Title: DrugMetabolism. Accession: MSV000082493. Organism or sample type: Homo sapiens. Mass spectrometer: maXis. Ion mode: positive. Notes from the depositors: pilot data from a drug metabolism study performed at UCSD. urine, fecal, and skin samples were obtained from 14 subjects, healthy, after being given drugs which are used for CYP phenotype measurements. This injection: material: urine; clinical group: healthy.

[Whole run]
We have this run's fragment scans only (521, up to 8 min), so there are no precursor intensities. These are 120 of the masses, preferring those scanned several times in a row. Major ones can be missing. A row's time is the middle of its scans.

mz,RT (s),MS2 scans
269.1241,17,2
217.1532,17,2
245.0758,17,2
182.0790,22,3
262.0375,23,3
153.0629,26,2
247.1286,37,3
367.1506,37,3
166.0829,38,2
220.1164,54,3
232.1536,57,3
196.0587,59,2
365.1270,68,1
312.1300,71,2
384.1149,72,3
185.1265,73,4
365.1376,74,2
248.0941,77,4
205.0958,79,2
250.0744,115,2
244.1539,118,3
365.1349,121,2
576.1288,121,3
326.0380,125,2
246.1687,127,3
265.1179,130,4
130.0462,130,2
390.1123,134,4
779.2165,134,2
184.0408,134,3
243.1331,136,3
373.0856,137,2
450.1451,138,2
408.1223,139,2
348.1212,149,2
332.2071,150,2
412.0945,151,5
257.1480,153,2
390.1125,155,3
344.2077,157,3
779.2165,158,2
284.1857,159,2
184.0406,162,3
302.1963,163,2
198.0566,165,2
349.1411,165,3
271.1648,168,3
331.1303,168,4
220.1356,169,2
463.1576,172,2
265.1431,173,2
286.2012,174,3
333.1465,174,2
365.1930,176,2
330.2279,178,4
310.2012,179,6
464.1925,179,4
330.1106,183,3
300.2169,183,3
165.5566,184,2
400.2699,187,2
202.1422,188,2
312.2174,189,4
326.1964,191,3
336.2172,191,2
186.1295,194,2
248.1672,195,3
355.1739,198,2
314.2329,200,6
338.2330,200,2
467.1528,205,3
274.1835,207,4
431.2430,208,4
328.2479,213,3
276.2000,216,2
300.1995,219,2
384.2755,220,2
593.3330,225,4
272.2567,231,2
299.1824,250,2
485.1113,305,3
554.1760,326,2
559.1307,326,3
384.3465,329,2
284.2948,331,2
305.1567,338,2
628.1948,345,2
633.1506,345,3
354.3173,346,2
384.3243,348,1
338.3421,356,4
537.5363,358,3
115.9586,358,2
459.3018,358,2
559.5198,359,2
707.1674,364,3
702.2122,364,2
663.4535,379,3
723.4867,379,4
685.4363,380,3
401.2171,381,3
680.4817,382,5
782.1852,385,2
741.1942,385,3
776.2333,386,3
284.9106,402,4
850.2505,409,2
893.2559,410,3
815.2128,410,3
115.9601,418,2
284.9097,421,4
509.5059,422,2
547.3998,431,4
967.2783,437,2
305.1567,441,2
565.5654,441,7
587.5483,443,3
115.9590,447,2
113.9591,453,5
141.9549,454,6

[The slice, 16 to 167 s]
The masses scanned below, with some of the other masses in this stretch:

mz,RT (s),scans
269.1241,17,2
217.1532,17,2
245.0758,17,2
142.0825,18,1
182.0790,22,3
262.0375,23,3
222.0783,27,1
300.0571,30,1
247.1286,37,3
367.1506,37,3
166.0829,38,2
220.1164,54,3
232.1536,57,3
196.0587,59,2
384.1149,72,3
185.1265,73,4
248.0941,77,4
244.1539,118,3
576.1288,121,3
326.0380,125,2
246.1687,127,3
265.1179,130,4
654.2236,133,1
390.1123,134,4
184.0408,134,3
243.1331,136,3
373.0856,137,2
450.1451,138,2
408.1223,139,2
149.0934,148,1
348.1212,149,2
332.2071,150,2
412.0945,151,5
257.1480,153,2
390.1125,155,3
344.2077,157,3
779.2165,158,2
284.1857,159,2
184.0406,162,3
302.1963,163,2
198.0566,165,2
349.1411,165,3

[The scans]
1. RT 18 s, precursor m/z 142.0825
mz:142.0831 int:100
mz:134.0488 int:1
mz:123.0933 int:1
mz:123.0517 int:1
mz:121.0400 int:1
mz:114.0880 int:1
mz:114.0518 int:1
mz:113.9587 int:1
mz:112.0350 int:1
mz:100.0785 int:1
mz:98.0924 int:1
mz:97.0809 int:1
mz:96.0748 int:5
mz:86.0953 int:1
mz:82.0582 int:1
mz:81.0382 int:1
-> Mass differences fit CO to 114.0880, C2H4 to 114.0518, CO2 to 98.0924. Small ions: 86.0953 C5H12N+. No formula scored well. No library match.

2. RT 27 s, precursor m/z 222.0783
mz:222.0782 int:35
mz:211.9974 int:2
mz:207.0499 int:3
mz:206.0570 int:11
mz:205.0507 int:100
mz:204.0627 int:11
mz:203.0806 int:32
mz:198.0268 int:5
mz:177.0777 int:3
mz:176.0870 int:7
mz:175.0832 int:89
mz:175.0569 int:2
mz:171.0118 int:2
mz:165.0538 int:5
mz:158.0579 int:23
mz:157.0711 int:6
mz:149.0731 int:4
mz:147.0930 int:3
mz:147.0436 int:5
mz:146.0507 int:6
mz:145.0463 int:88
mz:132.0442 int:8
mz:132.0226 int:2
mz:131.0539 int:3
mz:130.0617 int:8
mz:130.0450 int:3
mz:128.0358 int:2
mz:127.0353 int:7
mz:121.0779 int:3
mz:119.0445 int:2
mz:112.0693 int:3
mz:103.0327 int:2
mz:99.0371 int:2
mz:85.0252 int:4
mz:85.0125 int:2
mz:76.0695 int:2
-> Best ion formula, uncertain: C8H16NO4S+. The call may need more than this one scan.
Peak assignments: 205.0507: C8H13O4S+ loss of NH3; 222.0782: C8H16NO4S+ precursor

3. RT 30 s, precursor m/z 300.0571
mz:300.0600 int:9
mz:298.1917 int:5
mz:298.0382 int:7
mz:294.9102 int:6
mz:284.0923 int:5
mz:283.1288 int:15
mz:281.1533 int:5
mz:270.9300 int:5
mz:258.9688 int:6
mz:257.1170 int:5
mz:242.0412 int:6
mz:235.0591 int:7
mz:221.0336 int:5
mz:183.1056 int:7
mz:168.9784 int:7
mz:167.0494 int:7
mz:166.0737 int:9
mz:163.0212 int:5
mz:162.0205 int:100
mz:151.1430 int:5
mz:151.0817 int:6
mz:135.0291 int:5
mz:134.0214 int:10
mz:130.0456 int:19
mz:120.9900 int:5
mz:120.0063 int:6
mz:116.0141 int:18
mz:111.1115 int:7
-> Tentative formulas, best first: C12H15ClN3O2S+ 0.23. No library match.

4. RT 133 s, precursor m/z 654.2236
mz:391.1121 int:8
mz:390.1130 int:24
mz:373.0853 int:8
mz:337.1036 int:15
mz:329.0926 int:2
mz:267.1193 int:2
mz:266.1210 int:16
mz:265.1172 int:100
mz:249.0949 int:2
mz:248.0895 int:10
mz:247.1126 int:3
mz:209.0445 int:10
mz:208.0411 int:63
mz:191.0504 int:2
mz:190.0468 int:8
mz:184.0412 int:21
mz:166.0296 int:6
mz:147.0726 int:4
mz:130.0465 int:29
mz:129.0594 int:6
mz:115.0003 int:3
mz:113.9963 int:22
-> Best ion formula, uncertain: C26H40NO18+. This ion alone may not settle the call.

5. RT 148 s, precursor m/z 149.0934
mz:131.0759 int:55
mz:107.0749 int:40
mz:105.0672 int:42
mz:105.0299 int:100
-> Best ion formula, uncertain: C8H14NaO+.
Peak assignments: 105.0299: C5H6NaO+ loss of C3H8
Chance of each structure for C8H14O [M+Na]+: octenal, CCCCCC=CC=O: 0.26; something else: 0.74

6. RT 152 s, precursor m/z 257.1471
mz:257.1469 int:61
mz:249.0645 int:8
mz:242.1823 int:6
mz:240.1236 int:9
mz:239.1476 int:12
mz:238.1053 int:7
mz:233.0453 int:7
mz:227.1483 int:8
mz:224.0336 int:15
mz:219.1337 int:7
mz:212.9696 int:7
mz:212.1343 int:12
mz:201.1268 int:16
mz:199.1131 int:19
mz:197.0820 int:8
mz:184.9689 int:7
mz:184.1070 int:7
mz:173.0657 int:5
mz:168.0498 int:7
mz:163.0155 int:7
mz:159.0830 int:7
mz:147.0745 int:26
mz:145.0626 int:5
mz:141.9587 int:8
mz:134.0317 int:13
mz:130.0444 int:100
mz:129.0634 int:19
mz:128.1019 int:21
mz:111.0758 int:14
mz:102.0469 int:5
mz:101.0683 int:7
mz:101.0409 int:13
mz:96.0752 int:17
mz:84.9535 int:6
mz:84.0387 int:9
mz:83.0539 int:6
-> Best ion formula, uncertain: C12H21N2O4+. This scan alone may not settle the call. Much of the strong signal is not assigned to this ion.

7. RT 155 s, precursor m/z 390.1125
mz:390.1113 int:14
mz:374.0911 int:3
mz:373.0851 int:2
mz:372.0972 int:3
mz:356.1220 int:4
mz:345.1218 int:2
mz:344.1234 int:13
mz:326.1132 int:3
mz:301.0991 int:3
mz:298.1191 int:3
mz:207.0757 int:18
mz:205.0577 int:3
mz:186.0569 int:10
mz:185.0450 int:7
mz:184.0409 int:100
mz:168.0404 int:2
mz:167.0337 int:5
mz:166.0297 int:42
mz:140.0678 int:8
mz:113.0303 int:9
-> Tentative: cefprozil (C18H19N3O5S, [M+H]+), CC=CC1=C(C(=O)O)N2C(=O)C(NC(=O)C(N)c3ccc(O)cc3)C2SC1, or a close isomer. Compound class: Lactams.
Peak assignments: 184.0409: C8H10NO2S+; 186.0569: C8H12NO2S+; 207.0757: C10H11N2O3+; 344.1234: C17H18N3O5+ loss of CH2S; 390.1113: C18H20N3O5S+ precursor

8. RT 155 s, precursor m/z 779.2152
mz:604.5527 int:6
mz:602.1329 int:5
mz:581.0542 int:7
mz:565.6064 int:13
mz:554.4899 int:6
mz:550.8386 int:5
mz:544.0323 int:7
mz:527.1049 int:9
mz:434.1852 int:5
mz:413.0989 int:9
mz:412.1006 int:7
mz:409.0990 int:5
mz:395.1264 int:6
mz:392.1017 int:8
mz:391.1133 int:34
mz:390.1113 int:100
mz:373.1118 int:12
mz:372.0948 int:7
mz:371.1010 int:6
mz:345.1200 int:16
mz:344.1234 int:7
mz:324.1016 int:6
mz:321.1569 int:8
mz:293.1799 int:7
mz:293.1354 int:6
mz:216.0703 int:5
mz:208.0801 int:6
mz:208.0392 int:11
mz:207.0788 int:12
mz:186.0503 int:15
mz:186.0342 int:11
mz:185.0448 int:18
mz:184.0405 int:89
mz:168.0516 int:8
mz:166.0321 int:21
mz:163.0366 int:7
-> Comes out with scan 7, and together they fit one molecule, C18H19N3O5S, as [M+H]+ there and [2M+H]+ here. That would make the ion C36H39N6O10S2+.
Peak assignments: 186.0503: C6H8N3O4+

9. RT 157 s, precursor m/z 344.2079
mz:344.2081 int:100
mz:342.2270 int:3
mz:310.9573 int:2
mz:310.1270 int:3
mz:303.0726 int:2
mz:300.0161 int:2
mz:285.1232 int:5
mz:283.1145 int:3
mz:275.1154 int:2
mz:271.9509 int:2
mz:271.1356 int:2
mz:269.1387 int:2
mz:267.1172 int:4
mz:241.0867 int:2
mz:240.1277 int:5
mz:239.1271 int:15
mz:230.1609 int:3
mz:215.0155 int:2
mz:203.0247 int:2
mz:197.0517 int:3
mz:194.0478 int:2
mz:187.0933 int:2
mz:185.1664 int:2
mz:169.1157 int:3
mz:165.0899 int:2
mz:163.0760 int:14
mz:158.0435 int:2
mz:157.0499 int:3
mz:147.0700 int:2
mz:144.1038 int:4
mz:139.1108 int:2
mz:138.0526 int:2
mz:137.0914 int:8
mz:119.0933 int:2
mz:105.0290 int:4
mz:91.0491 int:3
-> Composition C17H30NO6+; not identified further. This scan alone may not settle the call.

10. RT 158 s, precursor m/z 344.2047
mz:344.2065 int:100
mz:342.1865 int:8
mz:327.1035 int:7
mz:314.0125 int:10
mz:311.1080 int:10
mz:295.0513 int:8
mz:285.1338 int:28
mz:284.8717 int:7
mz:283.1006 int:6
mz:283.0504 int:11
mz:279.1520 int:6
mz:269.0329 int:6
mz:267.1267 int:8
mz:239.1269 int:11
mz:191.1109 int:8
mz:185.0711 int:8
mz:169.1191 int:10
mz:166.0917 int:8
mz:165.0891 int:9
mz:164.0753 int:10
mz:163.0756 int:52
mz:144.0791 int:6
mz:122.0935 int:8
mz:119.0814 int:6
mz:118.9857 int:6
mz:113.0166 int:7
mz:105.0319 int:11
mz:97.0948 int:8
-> Composition C17H30NO6+; not identified further. This scan alone may not settle the call.

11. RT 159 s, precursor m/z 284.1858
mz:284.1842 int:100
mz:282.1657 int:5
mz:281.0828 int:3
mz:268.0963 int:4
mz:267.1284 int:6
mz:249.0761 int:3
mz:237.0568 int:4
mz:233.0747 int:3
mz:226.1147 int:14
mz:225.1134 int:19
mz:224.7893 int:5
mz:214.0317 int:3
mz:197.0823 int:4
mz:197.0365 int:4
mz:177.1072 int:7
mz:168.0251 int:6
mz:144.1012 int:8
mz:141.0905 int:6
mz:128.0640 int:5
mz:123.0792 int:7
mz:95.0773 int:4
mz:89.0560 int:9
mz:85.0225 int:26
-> Best ion formula, uncertain: C15H26NO4+. This scan alone may not settle the call.

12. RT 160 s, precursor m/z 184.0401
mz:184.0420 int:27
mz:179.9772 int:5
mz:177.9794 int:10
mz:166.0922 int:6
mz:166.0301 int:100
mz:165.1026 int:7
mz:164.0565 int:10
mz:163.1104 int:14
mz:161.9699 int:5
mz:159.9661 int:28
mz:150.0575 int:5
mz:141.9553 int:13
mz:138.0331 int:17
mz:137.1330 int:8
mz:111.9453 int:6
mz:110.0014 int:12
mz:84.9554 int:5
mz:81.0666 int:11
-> Mass differences fit H2O to 166.0301, CH2O2 to 138.0331. Tentative formulas, best first: C6H11NNaO2S+ 0.11. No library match.

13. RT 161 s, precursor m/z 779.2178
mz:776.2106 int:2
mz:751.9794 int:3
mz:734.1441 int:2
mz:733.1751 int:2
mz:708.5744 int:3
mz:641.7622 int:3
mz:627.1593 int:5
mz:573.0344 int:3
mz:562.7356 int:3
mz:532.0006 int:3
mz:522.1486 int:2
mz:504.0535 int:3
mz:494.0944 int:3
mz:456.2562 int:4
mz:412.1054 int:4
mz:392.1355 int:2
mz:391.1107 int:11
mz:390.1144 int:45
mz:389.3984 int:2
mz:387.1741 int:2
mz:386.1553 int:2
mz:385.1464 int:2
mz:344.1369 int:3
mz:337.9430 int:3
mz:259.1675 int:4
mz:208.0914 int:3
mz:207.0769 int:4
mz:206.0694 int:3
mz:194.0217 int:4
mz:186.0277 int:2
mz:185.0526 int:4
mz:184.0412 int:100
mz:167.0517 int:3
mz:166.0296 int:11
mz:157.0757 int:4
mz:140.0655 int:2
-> Comes out with scan 7, and together they fit one molecule, C18H19N3O5S, as [M+H]+ there and [2M+H]+ here. The ion is then C36H39N6O10S2+.
Peak assignments: 184.0412: C8H10NO2S+

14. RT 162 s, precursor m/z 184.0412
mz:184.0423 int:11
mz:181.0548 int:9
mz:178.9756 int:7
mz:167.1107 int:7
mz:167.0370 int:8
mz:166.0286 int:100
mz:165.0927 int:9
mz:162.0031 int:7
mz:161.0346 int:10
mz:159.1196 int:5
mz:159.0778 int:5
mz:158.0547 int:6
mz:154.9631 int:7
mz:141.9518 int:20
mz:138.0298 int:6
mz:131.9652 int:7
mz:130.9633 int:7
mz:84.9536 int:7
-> Best ion formula, uncertain: C8H10NO2S+. This scan alone may not settle the call.

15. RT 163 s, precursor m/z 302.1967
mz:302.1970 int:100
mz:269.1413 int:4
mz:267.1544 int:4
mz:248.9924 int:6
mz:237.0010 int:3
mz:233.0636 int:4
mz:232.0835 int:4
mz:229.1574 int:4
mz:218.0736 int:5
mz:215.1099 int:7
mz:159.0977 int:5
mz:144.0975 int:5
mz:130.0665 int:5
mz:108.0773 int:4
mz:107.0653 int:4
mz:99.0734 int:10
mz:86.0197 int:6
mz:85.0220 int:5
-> Best ion formula, uncertain: C15H28NO5+. This scan alone may not settle the call.

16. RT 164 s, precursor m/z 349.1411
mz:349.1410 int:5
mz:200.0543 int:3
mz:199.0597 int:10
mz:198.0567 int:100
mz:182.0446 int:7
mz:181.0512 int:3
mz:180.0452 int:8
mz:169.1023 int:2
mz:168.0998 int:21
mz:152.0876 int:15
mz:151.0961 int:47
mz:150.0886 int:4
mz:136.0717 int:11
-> Best ion formula, uncertain: C20H22NaO4+. This ion alone may not settle the call. Much of the strong signal is not assigned to this ion.

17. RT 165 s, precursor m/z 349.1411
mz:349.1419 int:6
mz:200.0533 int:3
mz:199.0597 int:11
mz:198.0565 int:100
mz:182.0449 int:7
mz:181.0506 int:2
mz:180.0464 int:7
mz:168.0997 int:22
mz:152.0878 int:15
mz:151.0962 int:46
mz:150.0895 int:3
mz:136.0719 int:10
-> Best ion formula, uncertain: C20H22NaO4+. This ion alone may not settle the call. Much of the strong signal is not assigned to this ion.

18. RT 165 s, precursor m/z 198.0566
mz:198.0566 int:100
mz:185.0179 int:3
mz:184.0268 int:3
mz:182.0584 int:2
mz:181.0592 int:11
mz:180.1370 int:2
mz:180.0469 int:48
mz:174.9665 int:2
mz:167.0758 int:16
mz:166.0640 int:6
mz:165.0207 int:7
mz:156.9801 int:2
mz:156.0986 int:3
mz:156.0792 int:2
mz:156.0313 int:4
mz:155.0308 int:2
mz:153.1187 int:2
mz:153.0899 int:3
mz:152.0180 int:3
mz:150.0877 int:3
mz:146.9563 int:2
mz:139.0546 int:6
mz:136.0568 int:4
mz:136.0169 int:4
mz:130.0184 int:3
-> Likely formula C9H11NO2S ([M+H]+, ion C9H12NO2S+). This scan alone may not settle the call.
Peak assignments: 180.0469: C9H10NOS+ loss of H2O; 198.0566: C9H12NO2S+ precursor

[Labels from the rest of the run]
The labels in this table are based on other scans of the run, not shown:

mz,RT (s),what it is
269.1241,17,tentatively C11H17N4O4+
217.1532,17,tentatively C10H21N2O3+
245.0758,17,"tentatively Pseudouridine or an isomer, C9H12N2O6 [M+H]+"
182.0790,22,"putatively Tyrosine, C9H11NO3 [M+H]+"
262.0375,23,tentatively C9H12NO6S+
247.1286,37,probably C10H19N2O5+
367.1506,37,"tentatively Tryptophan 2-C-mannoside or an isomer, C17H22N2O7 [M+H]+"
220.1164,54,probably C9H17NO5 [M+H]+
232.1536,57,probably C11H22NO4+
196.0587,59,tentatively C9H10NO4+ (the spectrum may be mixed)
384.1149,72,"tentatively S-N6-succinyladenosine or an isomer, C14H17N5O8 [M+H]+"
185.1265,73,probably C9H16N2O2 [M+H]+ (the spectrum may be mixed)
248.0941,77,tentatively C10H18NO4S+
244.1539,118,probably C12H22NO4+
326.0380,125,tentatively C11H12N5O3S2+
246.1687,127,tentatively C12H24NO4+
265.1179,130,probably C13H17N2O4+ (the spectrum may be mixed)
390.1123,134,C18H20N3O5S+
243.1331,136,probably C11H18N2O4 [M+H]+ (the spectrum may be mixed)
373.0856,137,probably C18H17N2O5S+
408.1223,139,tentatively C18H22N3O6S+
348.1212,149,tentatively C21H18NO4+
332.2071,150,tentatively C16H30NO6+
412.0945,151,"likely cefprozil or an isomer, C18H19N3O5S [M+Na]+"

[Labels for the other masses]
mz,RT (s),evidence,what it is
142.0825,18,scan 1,unknown
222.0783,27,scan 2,tentatively C8H16NO4S+
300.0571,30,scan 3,unknown
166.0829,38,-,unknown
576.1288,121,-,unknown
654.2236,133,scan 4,tentatively C26H40NO18+
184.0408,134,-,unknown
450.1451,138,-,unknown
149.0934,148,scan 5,tentatively C8H14NaO+
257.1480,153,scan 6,tentatively C12H21N2O4+ (the spectrum may be mixed)
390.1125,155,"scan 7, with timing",probably [M+H]+ of the molecule that gives 412.0945 (likely cefprozil or an isomer)
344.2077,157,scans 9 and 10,probably C17H30NO6+
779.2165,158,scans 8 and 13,tentatively C36H39N6O10S2+
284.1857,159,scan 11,tentatively C15H26NO4+
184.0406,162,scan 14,tentatively C8H10NO2S+
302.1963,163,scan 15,tentatively C15H28NO5+
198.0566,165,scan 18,probably C9H11NO2S [M+H]+
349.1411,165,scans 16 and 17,tentatively C20H22NaO4+ (the spectrum may be mixed)

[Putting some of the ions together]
- At 151 s, 2 masses probably come from one molecule, likely cefprozil or an isomer (C18H19N3O5S): 412.0945 [M+Na]+ and 390.1125 [M+H]+.